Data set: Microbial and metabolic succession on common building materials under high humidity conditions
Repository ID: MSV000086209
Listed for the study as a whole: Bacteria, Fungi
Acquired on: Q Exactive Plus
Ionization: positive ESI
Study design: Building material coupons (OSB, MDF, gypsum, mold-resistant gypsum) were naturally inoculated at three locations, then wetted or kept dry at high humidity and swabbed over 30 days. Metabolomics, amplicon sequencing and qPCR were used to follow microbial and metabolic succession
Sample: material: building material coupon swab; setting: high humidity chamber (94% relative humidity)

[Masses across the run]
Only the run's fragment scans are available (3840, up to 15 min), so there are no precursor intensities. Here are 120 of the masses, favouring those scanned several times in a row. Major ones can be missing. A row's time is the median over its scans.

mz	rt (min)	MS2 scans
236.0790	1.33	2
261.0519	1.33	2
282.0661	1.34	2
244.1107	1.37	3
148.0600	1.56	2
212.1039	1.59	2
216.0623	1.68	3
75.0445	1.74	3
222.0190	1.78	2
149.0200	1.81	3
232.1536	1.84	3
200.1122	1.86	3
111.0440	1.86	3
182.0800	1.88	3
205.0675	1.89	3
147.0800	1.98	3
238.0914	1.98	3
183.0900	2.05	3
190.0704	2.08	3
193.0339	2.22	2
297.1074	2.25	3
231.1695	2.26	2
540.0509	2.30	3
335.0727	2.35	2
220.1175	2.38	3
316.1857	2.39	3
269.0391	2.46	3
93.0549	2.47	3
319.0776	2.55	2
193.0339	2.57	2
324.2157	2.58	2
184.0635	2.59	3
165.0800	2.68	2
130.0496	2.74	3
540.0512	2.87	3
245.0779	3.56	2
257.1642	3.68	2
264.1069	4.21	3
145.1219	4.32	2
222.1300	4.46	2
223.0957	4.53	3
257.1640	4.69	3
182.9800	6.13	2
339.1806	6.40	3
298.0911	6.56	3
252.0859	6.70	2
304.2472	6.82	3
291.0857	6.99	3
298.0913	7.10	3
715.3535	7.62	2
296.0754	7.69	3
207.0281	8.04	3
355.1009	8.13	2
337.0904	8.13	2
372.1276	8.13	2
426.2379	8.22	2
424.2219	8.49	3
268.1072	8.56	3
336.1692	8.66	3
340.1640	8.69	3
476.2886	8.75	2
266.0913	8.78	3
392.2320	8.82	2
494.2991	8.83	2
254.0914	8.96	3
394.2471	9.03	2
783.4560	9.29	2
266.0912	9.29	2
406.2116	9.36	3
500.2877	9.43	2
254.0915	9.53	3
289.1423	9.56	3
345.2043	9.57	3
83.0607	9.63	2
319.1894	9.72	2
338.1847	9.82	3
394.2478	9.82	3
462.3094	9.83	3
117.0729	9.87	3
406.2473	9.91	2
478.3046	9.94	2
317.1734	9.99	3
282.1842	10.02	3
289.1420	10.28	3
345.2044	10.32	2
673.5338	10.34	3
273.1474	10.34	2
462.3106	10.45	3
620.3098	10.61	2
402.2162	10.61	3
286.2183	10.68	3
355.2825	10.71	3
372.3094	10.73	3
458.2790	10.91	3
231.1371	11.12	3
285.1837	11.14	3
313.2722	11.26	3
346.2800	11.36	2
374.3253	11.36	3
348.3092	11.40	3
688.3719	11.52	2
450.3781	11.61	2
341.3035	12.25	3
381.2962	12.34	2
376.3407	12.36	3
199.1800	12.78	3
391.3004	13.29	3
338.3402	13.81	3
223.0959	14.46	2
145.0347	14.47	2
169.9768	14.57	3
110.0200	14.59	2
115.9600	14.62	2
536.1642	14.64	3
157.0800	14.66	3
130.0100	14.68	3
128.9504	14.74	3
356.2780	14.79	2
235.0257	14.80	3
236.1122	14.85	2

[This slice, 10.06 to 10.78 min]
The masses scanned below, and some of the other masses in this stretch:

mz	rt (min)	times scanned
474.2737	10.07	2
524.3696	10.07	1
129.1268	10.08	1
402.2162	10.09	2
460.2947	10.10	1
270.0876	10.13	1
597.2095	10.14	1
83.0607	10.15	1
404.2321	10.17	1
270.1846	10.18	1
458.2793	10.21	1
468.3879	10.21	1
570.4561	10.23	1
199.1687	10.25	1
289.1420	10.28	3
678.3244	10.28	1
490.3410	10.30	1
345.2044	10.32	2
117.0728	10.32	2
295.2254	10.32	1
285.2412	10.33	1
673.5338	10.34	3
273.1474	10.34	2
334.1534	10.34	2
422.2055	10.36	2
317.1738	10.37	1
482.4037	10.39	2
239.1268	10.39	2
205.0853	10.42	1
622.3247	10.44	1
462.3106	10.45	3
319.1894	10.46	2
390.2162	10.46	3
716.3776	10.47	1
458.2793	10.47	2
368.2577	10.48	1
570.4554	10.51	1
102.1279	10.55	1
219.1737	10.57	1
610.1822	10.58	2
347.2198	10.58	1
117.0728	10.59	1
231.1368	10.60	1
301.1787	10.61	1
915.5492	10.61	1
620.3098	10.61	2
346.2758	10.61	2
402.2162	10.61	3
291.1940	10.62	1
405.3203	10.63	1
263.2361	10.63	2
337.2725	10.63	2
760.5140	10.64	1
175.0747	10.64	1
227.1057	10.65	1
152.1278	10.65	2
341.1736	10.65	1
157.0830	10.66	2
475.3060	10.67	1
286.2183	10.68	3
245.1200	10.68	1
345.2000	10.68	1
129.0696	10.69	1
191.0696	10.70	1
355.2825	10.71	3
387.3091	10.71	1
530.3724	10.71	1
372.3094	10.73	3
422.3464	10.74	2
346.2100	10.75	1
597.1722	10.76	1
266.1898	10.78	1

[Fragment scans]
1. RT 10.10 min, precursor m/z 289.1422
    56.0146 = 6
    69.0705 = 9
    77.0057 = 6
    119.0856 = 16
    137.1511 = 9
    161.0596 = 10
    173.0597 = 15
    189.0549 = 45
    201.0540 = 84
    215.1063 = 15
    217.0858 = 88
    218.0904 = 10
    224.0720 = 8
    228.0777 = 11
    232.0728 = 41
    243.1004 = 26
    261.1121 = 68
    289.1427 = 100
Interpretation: The ion is C17H21O4+. Estimated probability 1.00.
Annotated peaks:
  m/z 289.1427 C17H21O4+ (precursor)
  m/z 261.1121 C15H17O4+ (C2H4 lost)
  m/z 243.1004 C15H15O3+ (C2H6O lost)
  m/z 232.0728 C13H12O4+•
  m/z 228.0777 C14H12O3+•
  m/z 217.0858 C13H13O3+ (C4H8O lost)
  m/z 215.1063 C14H15O2+ (C3H6O2 lost)
  m/z 201.0540 C12H9O3+ (C5H12O lost)
  m/z 189.0549 C11H9O3+
  m/z 173.0597 C11H9O2+
  m/z 161.0596 C10H9O2+
  m/z 119.0856 C9H11+
  m/z 69.0705 C5H9+

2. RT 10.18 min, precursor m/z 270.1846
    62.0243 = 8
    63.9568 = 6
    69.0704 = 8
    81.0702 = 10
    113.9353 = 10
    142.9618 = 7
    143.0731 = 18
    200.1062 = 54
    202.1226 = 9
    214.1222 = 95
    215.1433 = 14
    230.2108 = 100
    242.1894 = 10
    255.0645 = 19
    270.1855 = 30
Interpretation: Ion formula probably C18H24NO+. Estimated probability 0.67.
Annotated peaks:
  m/z 270.1855 C18H24NO+ (precursor)
  m/z 242.1894 C17H24N+ (CO lost)
  m/z 215.1433 C15H19O+ (C3H5N lost)
  m/z 214.1222 C14H16NO+ (C4H8 lost)
  m/z 202.1226 C13H16NO+ (C5H8 lost)
  m/z 200.1062 C13H14NO+ (C5H10 lost)
  m/z 143.0731 C10H9N+•
  m/z 81.0702 C6H9+
  m/z 69.0704 C5H9+
Structure candidates for C18H23NO [M+H]+, most likely first:
  25% 5-tert-butyl-2-cyclopentyl-1H-indole-3-carbaldehyde, CC(C)(C)c1ccc2[nH]c(C3CCCC3)c(C=O)c2c1
  75% none of these

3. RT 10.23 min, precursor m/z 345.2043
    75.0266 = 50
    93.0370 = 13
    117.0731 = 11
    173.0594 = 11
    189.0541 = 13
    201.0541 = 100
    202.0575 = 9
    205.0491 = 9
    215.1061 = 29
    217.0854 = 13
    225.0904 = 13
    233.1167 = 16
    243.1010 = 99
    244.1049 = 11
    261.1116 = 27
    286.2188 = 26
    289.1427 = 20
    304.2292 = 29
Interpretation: Ion C21H29O4+, likely [M+H]+ of C21H28O4; structure open. Estimated probability 0.82.
Annotated peaks:
  m/z 289.1427 C17H21O4+ (C4H8 lost)
  m/z 261.1116 C15H17O4+ (C6H12 lost)
  m/z 243.1010 C15H15O3+
  m/z 233.1167 C14H17O3+
  m/z 217.0854 C13H13O3+
  m/z 215.1061 C14H15O2+
  m/z 205.0491 C11H9O4+
  m/z 201.0541 C12H9O3+
  m/z 189.0541 C11H9O3+
  m/z 173.0594 C11H9O2+

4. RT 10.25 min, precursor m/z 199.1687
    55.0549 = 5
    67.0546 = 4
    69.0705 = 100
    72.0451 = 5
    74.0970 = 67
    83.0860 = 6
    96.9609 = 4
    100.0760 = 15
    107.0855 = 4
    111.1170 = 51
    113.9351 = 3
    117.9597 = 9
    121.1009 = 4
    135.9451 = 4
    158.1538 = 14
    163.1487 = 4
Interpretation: Ion C12H23O2+, likely [M+H]+ of C12H22O2; structure open. Estimated probability 0.97.
Annotated peaks:
  m/z 121.1009 C9H13+
  m/z 111.1170 C8H15+ (C4H8O2 lost)
  m/z 83.0860 C6H11+
  m/z 69.0705 C5H9+
  m/z 67.0546 C5H7+
  m/z 55.0549 C4H7+

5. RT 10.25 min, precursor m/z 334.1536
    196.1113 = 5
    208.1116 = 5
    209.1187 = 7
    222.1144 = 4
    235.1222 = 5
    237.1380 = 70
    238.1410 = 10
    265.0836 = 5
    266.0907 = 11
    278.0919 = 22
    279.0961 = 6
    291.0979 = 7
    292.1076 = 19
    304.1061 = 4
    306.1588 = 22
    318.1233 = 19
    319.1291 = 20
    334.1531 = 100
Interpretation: Formula only (level 4): ion C20H20N3O2+; adduct uncertain.
Annotated peaks:
  m/z 334.1531 C20H20N3O2+ (precursor)
  m/z 318.1233 C19H16N3O2+ (CH4 lost)
  m/z 306.1588 C19H20N3O+ (CO lost)
  m/z 292.1076 C17H14N3O2+ (C3H6 lost)
  m/z 278.0919 C16H12N3O2+ (C4H8 lost)
  m/z 237.1380 C16H17N2+ (C4H3NO2 lost)
  m/z 235.1222 C16H15N2+ (C4H5NO2 lost)
  m/z 208.1116 C15H14N+
  m/z 196.1113 C14H14N+

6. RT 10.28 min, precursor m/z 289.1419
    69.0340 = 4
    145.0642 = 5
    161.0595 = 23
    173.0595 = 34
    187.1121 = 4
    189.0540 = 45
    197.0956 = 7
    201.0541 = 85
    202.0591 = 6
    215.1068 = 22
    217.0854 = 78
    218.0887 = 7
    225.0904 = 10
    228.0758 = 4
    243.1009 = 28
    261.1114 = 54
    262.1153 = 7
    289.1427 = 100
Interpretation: The ion is C17H21O4+. Estimated probability 1.00.
Annotated peaks:
  m/z 289.1427 C17H21O4+ (precursor)
  m/z 261.1114 C15H17O4+ (C2H4 lost)
  m/z 243.1009 C15H15O3+ (C2H6O lost)
  m/z 225.0904 C15H13O2+
  m/z 217.0854 C13H13O3+ (C4H8O lost)
  m/z 215.1068 C14H15O2+ (C3H6O2 lost)
  m/z 201.0541 C12H9O3+ (C5H12O lost)
  m/z 197.0956 C14H13O+ (C3H8O3 lost)
  m/z 189.0540 C11H9O3+
  m/z 187.1121 C13H15O+
  m/z 173.0595 C11H9O2+
  m/z 161.0595 C10H9O2+
  m/z 145.0642 C10H9O+
  m/z 69.0340 C4H5O+

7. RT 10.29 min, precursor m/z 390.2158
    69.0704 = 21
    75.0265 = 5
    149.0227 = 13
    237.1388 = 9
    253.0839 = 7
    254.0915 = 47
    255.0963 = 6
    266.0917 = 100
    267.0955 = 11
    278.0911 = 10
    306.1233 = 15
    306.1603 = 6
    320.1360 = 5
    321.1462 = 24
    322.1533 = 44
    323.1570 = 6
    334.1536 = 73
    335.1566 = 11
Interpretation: Ion C24H28N3O2+, likely [M+H]+ of C24H27N3O2; structure open. Estimated probability 1.00. Class: Indoles and derivatives.
Annotated peaks:
  m/z 334.1536 C20H20N3O2+ (C4H8 lost)
  m/z 321.1462 C19H19N3O2+•
  m/z 306.1603 C19H20N3O+ (C5H8O lost)
  m/z 306.1233 C18H16N3O2+ (C6H12 lost)
  m/z 278.0911 C16H12N3O2+
  m/z 266.0917 C15H12N3O2+
  m/z 254.0915 C14H12N3O2+
  m/z 237.1388 C16H17N2+
  m/z 69.0704 C5H9+
Structure candidates for C24H27N3O2 [M+H]+, most likely first:
  12% C=CC(C)(C)c1[nH]c2c(CC=C(C)C)cccc2c1C=c1nc(O)c(=C)[nH]c1=O
  10% C=CC(C)(C)c1[nH]c2cc(CC=C(C)C)ccc2c1C=c1nc(O)c(=C)nc1O
  7% C=CC(C)(C)c1[nH]c2ccc(CC=C(C)C)cc2c1C=c1nc(O)c(=C)[nH]c1=O
  71% none of these

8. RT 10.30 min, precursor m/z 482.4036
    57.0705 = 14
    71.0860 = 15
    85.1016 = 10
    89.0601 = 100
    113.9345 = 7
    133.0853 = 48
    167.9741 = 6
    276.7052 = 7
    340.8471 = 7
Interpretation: Ion C25H56NO7+, likely [M+NH4]+ of C25H52O7; structure open. Estimated probability 0.94. Class: Organooxygen compounds.
Annotated peaks:
  m/z 85.1016 C6H13+
  m/z 71.0860 C5H11+
  m/z 57.0705 C4H9+

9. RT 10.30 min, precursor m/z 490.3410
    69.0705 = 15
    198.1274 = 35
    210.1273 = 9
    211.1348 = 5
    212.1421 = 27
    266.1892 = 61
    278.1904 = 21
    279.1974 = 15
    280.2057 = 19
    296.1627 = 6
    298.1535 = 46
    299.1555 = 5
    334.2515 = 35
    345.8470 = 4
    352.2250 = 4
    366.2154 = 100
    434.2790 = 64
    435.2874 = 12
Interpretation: Ion C31H44N3O2+, likely [M+H]+ of C31H43N3O2; structure open. Estimated probability 0.83.
Annotated peaks:
  m/z 435.2874 C27H37N3O2+•
  m/z 434.2790 C27H36N3O2+ (C4H8 lost)
  m/z 334.2515 C24H32N+
  m/z 280.2057 C20H26N+
  m/z 279.1974 C20H25N+•
  m/z 278.1904 C20H24N+
  m/z 266.1892 C19H24N+
  m/z 210.1273 C15H16N+
  m/z 198.1274 C14H16N+
  m/z 69.0705 C5H9+
Structure candidates for C31H43N3O2 [M+H]+, most likely first:
  43% Cristatumin F, C=CC(C)(C)c1[nH]c2c(CC=C(C)C)cc(CC=C(C)C)cc2c1CC1NC(=O)C(C(C)C)NC1=O
  57% none of these

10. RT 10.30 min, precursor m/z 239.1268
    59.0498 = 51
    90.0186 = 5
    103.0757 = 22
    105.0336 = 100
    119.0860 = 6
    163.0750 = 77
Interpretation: Ion C13H19O4+, likely [M+H]+ of C13H18O4; structure open. Estimated probability 0.99.
Annotated peaks:
  m/z 163.0750 C10H11O2+ (C3H8O2 lost)
  m/z 119.0860 C9H11+
  m/z 105.0336 C7H5O+
  m/z 103.0757 C5H11O2+
  m/z 59.0498 C3H7O+
Structure candidates for C13H18O4 [M+H]+, most likely first:
  14% 2-[2-(2-methoxyethoxy)ethoxy]-1-phenylethanone, COCCOCCOCC(=O)c1ccccc1
  9% 1-(2-hydroxypropoxy)propan-2-yl benzoate, CC(O)COCC(C)OC(=O)c1ccccc1
  77% none of these

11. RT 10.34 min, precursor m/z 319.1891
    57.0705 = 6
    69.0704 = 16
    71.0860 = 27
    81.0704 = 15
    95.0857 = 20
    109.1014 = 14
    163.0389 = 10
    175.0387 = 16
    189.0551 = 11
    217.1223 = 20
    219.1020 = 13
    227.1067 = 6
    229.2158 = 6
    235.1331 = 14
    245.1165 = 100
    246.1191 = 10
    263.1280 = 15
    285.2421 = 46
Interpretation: The ion is C19H27O4+. Estimated probability 1.00.
Annotated peaks:
  m/z 263.1280 C15H19O4+ (C4H8 lost)
  m/z 245.1165 C15H17O3+ (C4H10O lost)
  m/z 235.1331 C14H19O3+ (C5H8O lost)
  m/z 219.1020 C13H15O3+
  m/z 217.1223 C14H17O2+
  m/z 189.0551 C11H9O3+
  m/z 175.0387 C10H7O3+
  m/z 163.0389 C9H7O3+
  m/z 109.1014 C8H13+
  m/z 95.0857 C7H11+
  m/z 81.0704 C6H9+
  m/z 71.0860 C5H11+
  m/z 69.0704 C5H9+
  m/z 57.0705 C4H9+

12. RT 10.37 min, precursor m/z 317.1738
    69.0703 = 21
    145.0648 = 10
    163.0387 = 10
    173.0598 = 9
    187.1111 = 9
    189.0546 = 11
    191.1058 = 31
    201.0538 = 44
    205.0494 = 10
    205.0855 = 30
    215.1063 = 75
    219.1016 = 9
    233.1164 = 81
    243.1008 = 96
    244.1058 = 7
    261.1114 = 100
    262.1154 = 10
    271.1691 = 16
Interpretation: Ion C19H25O4+, likely [M+H]+ of C19H24O4; structure open. Estimated probability 0.92.
Annotated peaks:
  m/z 271.1691 C18H23O2+ (CH2O2 lost)
  m/z 261.1114 C15H17O4+ (C4H8 lost)
  m/z 243.1008 C15H15O3+ (C4H10O lost)
  m/z 233.1164 C14H17O3+ (C5H8O lost)
  m/z 219.1016 C13H15O3+ (C6H10O lost)
  m/z 215.1063 C14H15O2+
  m/z 205.0855 C12H13O3+
  m/z 205.0494 C11H9O4+
  m/z 201.0538 C12H9O3+
  m/z 191.1058 C12H15O2+
  m/z 189.0546 C11H9O3+
  m/z 187.1111 C13H15O+
  m/z 173.0598 C11H9O2+
  m/z 163.0387 C9H7O3+
  m/z 145.0648 C10H9O+
  m/z 69.0703 C5H9+
Structure candidates for C19H24O4 [M+H]+, most likely first:
  8% CCCC(O)C1C=Cc2c(cc(CC=C(C)C)c(O)c2C=O)O1
  5% chaetopyranin, CC(C)=CCc1cc2c(c(C=O)c1O)CCC(C=CC(C)O)O2
  87% none of these

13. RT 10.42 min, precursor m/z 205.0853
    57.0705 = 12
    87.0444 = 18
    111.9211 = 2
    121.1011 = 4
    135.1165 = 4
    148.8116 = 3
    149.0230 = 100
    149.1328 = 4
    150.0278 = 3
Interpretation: The ion is C12H13O3+. Estimated probability 1.00.
Annotated peaks:
  m/z 149.0230 C8H5O3+ (C4H8 lost)
  m/z 121.1011 C9H13+ (C3O3 lost)
  m/z 87.0444 C4H7O2+
  m/z 57.0705 C4H9+

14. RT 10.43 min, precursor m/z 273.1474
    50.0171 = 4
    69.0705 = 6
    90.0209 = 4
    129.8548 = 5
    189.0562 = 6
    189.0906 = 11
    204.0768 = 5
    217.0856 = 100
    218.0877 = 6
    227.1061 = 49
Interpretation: Ion formula probably C17H21O3+. Estimated probability 0.90.
Annotated peaks:
  m/z 227.1061 C15H15O2+ (C2H6O lost)
  m/z 217.0856 C13H13O3+ (C4H8 lost)
  m/z 189.0906 C12H13O2+ (C5H8O lost)
  m/z 69.0705 C5H9+

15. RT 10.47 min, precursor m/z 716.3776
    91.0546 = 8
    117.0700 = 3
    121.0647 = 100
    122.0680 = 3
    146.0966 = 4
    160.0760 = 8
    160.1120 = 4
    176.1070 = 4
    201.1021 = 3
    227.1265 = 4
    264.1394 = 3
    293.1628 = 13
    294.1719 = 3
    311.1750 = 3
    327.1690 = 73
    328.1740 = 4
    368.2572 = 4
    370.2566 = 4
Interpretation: Ion formula probably C43H50N5O5+. Estimated probability 0.51.
Annotated peaks:
  m/z 160.0760 C10H10NO+
  m/z 146.0966 C10H12N+
  m/z 121.0647 C8H9O+
  m/z 91.0546 C7H7+

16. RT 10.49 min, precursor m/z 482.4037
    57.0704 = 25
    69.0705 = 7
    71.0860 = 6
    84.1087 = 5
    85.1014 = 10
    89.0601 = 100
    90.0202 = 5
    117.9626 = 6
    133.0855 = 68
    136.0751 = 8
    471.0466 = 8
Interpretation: Ion C25H56NO7+, likely [M+NH4]+ of C25H52O7; structure open. Estimated probability 0.94.
Annotated peaks:
  m/z 85.1014 C6H13+
  m/z 71.0860 C5H11+
  m/z 69.0705 C5H9+
  m/z 57.0704 C4H9+

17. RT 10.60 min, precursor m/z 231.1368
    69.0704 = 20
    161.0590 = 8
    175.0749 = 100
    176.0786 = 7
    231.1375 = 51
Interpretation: The ion is C15H19O2+. Estimated probability 1.00.
Annotated peaks:
  m/z 231.1375 C15H19O2+ (precursor)
  m/z 175.0749 C11H11O2+ (C4H8 lost)
  m/z 161.0590 C10H9O2+ (C5H10 lost)
  m/z 69.0704 C5H9+

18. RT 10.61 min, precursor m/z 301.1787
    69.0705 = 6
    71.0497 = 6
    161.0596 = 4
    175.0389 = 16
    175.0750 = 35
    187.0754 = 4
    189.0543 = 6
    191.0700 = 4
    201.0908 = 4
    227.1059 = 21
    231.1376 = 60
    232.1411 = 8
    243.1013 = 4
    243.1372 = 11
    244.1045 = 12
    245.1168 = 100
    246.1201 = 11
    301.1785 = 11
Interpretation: The ion is C19H25O3+. Estimated probability 1.00.
Annotated peaks:
  m/z 301.1785 C19H25O3+ (precursor)
  m/z 245.1168 C15H17O3+ (C4H8 lost)
  m/z 243.1372 C16H19O2+ (C3H6O lost)
  m/z 231.1376 C15H19O2+ (C4H6O lost)
  m/z 227.1059 C15H15O2+ (C4H10O lost)
  m/z 201.0908 C13H13O2+
  m/z 191.0700 C11H11O3+
  m/z 189.0543 C11H9O3+
  m/z 175.0750 C11H11O2+
  m/z 175.0389 C10H7O3+
  m/z 161.0596 C10H9O2+
  m/z 71.0497 C4H7O+
  m/z 69.0705 C5H9+

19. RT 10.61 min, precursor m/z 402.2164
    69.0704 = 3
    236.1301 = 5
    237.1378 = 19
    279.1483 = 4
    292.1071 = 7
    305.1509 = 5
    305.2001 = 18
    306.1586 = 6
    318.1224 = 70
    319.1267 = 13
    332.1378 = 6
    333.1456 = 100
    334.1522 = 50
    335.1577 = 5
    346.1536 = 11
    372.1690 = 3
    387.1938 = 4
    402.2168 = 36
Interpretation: Ion C25H28N3O2+, likely [M+H]+ of C25H27N3O2; structure open. Estimated probability 0.95.
Annotated peaks:
  m/z 402.2168 C25H28N3O2+ (precursor)
  m/z 346.1536 C21H20N3O2+ (C4H8 lost)
  m/z 333.1456 C20H19N3O2+•
  m/z 332.1378 C20H18N3O2+ (C5H10 lost)
  m/z 318.1224 C19H16N3O2+ (C6H12 lost)
  m/z 306.1586 C19H20N3O+ (C6H8O lost)
  m/z 305.2001 C21H25N2+ (C4H3NO2 lost)
  m/z 292.1071 C17H14N3O2+
  m/z 237.1378 C16H17N2+

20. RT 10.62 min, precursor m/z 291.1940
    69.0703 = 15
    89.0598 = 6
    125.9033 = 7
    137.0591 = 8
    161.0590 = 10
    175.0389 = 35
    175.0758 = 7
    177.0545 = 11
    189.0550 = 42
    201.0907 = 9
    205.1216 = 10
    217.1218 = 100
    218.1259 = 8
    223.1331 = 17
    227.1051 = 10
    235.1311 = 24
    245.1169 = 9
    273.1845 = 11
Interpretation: The ion is C18H27O3+. Estimated probability 0.93.
Annotated peaks:
  m/z 273.1845 C18H25O2+ (H2O lost)
  m/z 223.1331 C13H19O3+ (C5H8 lost)
  m/z 217.1218 C14H17O2+ (C4H10O lost)
  m/z 205.1216 C13H17O2+ (C5H10O lost)
  m/z 177.0545 C10H9O3+
  m/z 175.0758 C11H11O2+
  m/z 161.0590 C10H9O2+
  m/z 137.0591 C8H9O2+
  m/z 69.0703 C5H9+

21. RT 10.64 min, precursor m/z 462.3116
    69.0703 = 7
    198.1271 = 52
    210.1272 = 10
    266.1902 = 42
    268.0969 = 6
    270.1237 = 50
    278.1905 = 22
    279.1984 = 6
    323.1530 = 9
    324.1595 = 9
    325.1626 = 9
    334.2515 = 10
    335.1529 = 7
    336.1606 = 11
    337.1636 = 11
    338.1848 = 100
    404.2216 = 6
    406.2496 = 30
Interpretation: Likely echinulin, C=CC(C)(C)c1[nH]c2c(CC=C(C)C)cc(CC=C(C)C)cc2c1CC1N=C(O)C(C)N=C1O (C29H39N3O2, [M+H]+). Estimated probability 0.81. Class: Carboxylic acids and derivatives.
Annotated peaks:
  m/z 406.2496 C25H32N3O2+ (C4H8 lost)
  m/z 338.1848 C20H24N3O2+
  m/z 334.2515 C24H32N+
  m/z 278.1905 C20H24N+
  m/z 270.1237 C15H16N3O2+
  m/z 266.1902 C19H24N+
  m/z 210.1272 C15H16N+
  m/z 198.1271 C14H16N+
  m/z 69.0703 C5H9+
Structure candidates for C29H39N3O2 [M+H]+, most likely first:
  81% echinulin, C=CC(C)(C)c1[nH]c2c(CC=C(C)C)cc(CC=C(C)C)cc2c1CC1N=C(O)C(C)N=C1O
  4% C=CC(C)(C)c1[nH]c2cc(CC=C(C)C)c(CC=C(C)C)cc2c1CC1NC(=O)C(C)NC1=O
  15% none of these

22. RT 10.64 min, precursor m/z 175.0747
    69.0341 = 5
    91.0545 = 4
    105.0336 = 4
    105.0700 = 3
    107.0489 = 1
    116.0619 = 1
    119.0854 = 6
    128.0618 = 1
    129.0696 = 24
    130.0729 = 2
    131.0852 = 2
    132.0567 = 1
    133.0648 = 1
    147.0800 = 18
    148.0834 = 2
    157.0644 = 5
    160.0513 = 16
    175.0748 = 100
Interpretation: The ion is C11H11O2+. Estimated probability 1.00.
Annotated peaks:
  m/z 175.0748 C11H11O2+ (precursor)
  m/z 160.0513 C10H8O2+•
  m/z 157.0644 C11H9O+ (H2O lost)
  m/z 147.0800 C10H11O+ (CO lost)
  m/z 131.0852 C10H11+ (CO2 lost)
  m/z 129.0696 C10H9+ (CH2O2 lost)
  m/z 119.0854 C9H11+ (C2O2 lost)
  m/z 105.0700 C8H9+ (C3H2O2 lost)
  m/z 105.0336 C7H5O+ (C4H6O lost)
  m/z 91.0545 C7H7+ (C4H4O2 lost)
  m/z 69.0341 C4H5O+

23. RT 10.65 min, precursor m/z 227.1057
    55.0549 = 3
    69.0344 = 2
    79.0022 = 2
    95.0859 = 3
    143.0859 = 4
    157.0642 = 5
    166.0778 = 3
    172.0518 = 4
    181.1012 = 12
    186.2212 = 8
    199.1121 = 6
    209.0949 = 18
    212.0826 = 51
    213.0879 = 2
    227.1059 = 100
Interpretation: The ion is C15H15O2+. Estimated probability 1.00.
Annotated peaks:
  m/z 227.1059 C15H15O2+ (precursor)
  m/z 212.0826 C14H12O2+•
  m/z 199.1121 C14H15O+ (CO lost)
  m/z 181.1012 C14H13+ (CH2O2 lost)
  m/z 157.0642 C11H9O+ (C4H6O lost)
  m/z 143.0859 C11H11+ (C4H4O2 lost)
  m/z 95.0859 C7H11+
  m/z 69.0344 C4H5O+
  m/z 55.0549 C4H7+

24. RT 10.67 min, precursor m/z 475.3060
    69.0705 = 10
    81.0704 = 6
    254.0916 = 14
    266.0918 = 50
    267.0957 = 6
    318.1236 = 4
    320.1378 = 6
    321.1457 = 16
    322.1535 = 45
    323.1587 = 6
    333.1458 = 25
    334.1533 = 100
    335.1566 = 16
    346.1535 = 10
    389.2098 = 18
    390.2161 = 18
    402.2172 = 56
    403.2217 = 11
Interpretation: Ion C29H39N4O2+, likely [M+NH4]+ of C29H35N3O2; structure open. Estimated probability 0.98. Class: Indoles and derivatives.
Annotated peaks:
  m/z 402.2172 C25H28N3O2+ (C4H11N lost)
  m/z 390.2161 C24H28N3O2+ (C5H11N lost)
  m/z 389.2098 C24H27N3O2+•
  m/z 346.1535 C21H20N3O2+
  m/z 333.1458 C20H19N3O2+•
  m/z 322.1535 C19H20N3O2+
  m/z 321.1457 C19H19N3O2+•
  m/z 320.1378 C19H18N3O2+
  m/z 318.1236 C19H16N3O2+
  m/z 266.0918 C15H12N3O2+
  m/z 254.0916 C14H12N3O2+
  m/z 81.0704 C6H9+
  m/z 69.0705 C5H9+

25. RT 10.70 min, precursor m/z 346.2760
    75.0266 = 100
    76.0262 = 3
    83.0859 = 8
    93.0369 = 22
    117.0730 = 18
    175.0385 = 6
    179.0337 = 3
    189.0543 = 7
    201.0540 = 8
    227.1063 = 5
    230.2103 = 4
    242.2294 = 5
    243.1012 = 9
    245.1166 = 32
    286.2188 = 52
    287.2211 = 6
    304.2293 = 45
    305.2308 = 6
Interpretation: Mass differences fit C3H6 to 304.2293. Small ions: 83.0859 C6H11+. Tentative formulas, best first: C19H40NO2S+, score 0.17. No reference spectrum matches.

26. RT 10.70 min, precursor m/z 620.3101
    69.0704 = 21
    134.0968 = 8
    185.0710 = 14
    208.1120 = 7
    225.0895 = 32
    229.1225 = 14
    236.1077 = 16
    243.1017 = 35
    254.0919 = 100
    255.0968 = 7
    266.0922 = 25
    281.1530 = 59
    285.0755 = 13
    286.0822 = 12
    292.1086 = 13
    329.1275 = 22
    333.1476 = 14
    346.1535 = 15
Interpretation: Tentatively C=CC(C)(C)c1[nH]c2ccccc2c1C=C1NC(=O)C2(CC(C)C=CC2C=Cc2c(O)cc(CC=C(C)C)c(O)c2C=O)NC1=O or a related isomer (C38H41N3O5, [M+H]+). Estimated probability 0.52. Class: Prenol lipids.
Annotated peaks:
  m/z 346.1535 C21H20N3O2+
  m/z 333.1476 C22H21O3+
  m/z 329.1275 C21H17N2O2+
  m/z 292.1086 C17H14N3O2+
  m/z 286.0822 C14H12N3O4+
  m/z 285.0755 C16H13O5+
  m/z 281.1530 C19H21O2+
  m/z 266.0922 C15H12N3O2+
  m/z 254.0919 C14H12N3O2+
  m/z 243.1017 C15H15O3+
  m/z 236.1077 C16H14NO+
  m/z 229.1225 C15H17O2+
  m/z 225.0895 C13H11N3O+•
  m/z 208.1120 C15H14N+
  m/z 185.0710 C11H9N2O+
  m/z 134.0968 C9H12N+
  m/z 69.0704 C5H9+
Structure candidates for C38H41N3O5 [M+H]+, most likely first:
  25% C=CC(C)(C)c1[nH]c2ccccc2c1C=C1NC(=O)C2(CC(C)C=CC2C=Cc2c(O)cc(CC=C(C)C)c(O)c2C=O)NC1=O
  11% C=CC(C)(C)c1[nH]c2ccccc2c1C=C1NC(=O)C2(CC(C=Cc3c(O)cc(CC=C(C)C)c(O)c3C=O)C=CC2C)NC1=O
  64% none of these

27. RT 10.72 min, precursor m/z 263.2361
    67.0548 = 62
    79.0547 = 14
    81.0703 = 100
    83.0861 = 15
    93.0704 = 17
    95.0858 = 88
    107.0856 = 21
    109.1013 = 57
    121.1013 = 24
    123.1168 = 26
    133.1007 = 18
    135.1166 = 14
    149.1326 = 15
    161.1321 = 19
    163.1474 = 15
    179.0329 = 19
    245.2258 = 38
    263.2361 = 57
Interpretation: The ion is C18H31O+. Estimated probability 1.00. Class: Fatty Acyls.
Annotated peaks:
  m/z 263.2361 C18H31O+ (precursor)
  m/z 245.2258 C18H29+ (H2O lost)
  m/z 163.1474 C12H19+
  m/z 161.1321 C12H17+
  m/z 149.1326 C11H17+
  m/z 135.1166 C10H15+
  m/z 133.1007 C10H13+
  m/z 123.1168 C9H15+
  m/z 121.1013 C9H13+
  m/z 109.1013 C8H13+
  m/z 107.0856 C8H11+
  m/z 95.0858 C7H11+
  m/z 93.0704 C7H9+
  m/z 83.0861 C6H11+
  m/z 81.0703 C6H9+
  m/z 79.0547 C6H7+
  m/z 67.0548 C5H7+

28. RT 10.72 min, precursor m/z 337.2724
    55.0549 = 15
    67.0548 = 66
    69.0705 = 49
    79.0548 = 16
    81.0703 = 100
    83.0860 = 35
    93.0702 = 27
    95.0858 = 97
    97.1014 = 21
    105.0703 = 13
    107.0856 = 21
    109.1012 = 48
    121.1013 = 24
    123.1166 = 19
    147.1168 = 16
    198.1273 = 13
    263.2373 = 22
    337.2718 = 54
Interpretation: The ion is C21H37O3+. Estimated probability 1.00.
Annotated peaks:
  m/z 337.2718 C21H37O3+ (precursor)
  m/z 263.2373 C18H31O+ (C3H6O2 lost)
  m/z 147.1168 C11H15+
  m/z 123.1166 C9H15+
  m/z 121.1013 C9H13+
  m/z 109.1012 C8H13+
  m/z 107.0856 C8H11+
  m/z 105.0703 C8H9+
  m/z 97.1014 C7H13+
  m/z 95.0858 C7H11+
  m/z 93.0702 C7H9+
  m/z 83.0860 C6H11+
  m/z 81.0703 C6H9+
  m/z 79.0548 C6H7+
  m/z 69.0705 C5H9+
  m/z 67.0548 C5H7+
  m/z 55.0549 C4H7+

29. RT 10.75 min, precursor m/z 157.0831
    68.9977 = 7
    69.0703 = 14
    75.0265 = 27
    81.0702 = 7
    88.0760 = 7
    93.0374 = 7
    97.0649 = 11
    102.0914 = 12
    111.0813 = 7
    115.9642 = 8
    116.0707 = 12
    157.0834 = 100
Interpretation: The ion is C6H14NaO3+. This ion alone may not settle the call.

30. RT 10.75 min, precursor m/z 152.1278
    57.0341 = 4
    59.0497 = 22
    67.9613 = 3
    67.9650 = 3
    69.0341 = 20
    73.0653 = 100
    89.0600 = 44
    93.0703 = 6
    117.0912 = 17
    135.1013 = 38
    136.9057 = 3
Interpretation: Likely 2-(2-Ethoxyethoxy)ethanol, CCOCCOCCO (C6H14O3, [M+NH4]+). Estimated probability 0.78.
Annotated peaks:
  m/z 135.1013 C6H15O3+ (NH3 lost)
  m/z 117.0912 C6H13O2+ (H2O + NH3 lost)
  m/z 89.0600 C4H9O2+
  m/z 73.0653 C4H9O+ from *CCOCC
  m/z 69.0341 C4H5O+
  m/z 59.0497 C3H7O+
Structure candidates for C6H14O3 [M+NH4]+, most likely first:
  78% 2-(2-Ethoxyethoxy)ethanol, CCOCCOCCO
  22% none of these

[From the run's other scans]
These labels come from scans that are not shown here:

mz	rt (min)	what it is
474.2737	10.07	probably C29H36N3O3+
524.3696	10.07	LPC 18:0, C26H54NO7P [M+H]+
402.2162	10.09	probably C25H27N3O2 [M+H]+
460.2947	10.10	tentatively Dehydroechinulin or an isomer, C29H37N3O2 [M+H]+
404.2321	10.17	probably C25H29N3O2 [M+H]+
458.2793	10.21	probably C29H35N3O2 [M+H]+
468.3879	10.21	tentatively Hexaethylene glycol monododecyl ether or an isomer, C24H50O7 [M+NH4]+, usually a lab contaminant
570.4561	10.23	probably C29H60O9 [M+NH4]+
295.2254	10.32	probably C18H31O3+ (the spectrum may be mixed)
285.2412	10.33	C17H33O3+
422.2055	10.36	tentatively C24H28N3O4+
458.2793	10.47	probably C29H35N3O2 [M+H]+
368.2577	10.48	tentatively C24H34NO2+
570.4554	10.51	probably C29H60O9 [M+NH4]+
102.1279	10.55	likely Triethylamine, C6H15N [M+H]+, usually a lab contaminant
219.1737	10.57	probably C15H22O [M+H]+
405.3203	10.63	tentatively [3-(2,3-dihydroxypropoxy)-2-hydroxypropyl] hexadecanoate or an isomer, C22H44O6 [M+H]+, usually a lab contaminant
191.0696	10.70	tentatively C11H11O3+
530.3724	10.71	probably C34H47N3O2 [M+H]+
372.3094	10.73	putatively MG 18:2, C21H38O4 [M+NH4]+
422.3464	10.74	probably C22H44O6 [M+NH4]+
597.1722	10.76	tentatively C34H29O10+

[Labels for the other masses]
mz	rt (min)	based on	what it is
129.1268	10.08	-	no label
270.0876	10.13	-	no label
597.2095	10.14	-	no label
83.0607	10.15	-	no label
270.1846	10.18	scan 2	tentatively C18H24NO+
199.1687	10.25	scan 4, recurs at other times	probably C12H22O2 [M+H]+ (perhaps background, or a peak's tail)
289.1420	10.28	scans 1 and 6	C17H21O4+
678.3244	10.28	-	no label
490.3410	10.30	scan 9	probably C31H43N3O2 [M+H]+
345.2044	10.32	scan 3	probably C21H28O4 [M+H]+
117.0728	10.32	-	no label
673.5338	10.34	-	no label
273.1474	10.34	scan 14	tentatively C17H21O3+
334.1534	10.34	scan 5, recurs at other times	C20H20N3O2+ (perhaps background, or a peak's tail)
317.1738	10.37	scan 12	probably C19H24O4 [M+H]+
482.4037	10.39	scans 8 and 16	probably C25H52O7 [M+NH4]+
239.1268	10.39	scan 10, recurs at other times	probably C13H18O4 [M+H]+ (perhaps background, or a peak's tail)
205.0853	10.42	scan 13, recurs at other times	C12H13O3+ (perhaps background, or a peak's tail)
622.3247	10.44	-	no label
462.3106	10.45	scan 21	likely echinulin, C29H39N3O2 [M+H]+
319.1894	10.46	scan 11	C19H27O4+
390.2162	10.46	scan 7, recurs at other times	probably C24H27N3O2 [M+H]+ (perhaps background, or a peak's tail)
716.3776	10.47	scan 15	tentatively C43H50N5O5+
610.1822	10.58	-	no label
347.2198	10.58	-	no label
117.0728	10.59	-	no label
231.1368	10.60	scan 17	C15H19O2+
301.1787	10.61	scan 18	C19H25O3+
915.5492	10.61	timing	probably [2M+H]+ of the molecule that gives 475.3060 (C29H35N3O2)
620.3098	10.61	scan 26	tentatively C=CC(C)(C)c1[nH]c2ccccc2c1C=C1NC(=O)C2(CC(C)C=CC2C=Cc2c(O)cc(CC=C(C)C)c(O)c2C=O)NC1=O or an isomer, C38H41N3O5 [M+H]+
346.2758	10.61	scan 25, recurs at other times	no label (perhaps background, or a peak's tail)
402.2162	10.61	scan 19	probably C25H27N3O2 [M+H]+
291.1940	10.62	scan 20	C18H27O3+
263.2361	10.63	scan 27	C18H31O+
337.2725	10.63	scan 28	C21H37O3+
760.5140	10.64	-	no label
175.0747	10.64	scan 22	C11H11O2+
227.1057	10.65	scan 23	C15H15O2+
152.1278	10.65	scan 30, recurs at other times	likely 2-(2-Ethoxyethoxy)ethanol, C6H14O3 [M+NH4]+, usually a lab contaminant (perhaps background, or a peak's tail)
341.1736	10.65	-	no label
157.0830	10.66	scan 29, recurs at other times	probably C6H14NaO3+ (perhaps background, or a peak's tail)
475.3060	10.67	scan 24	probably C29H35N3O2 [M+NH4]+
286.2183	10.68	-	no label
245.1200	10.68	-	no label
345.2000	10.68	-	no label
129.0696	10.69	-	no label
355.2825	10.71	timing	probably [M+H]+ of the molecule that gives 372.3094 (putatively MG 18:2)
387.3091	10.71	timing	probably [M+H-H2O]+ of the molecule that gives 405.3203 (C22H44O6), usually a lab contaminant
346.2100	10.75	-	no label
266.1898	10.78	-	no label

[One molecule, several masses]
- At 10.63 min, 2 masses probably come from one molecule, tentatively [3-(2,3-dihydroxypropoxy)-2-hydroxypropyl] hexadecanoate or an isomer (C22H44O6), usually a lab contaminant: 405.3203 [M+H]+ and 387.3091 [M+H-H2O]+.
- At 10.67 min, 2 masses probably come from one molecule, C29H35N3O2: 475.3060 [M+NH4]+ and 915.5492 [2M+H]+.
- At 10.73 min, 2 masses probably come from one molecule, putatively MG 18:2 (C21H38O4): 372.3094 [M+NH4]+ and 355.2825 [M+H]+.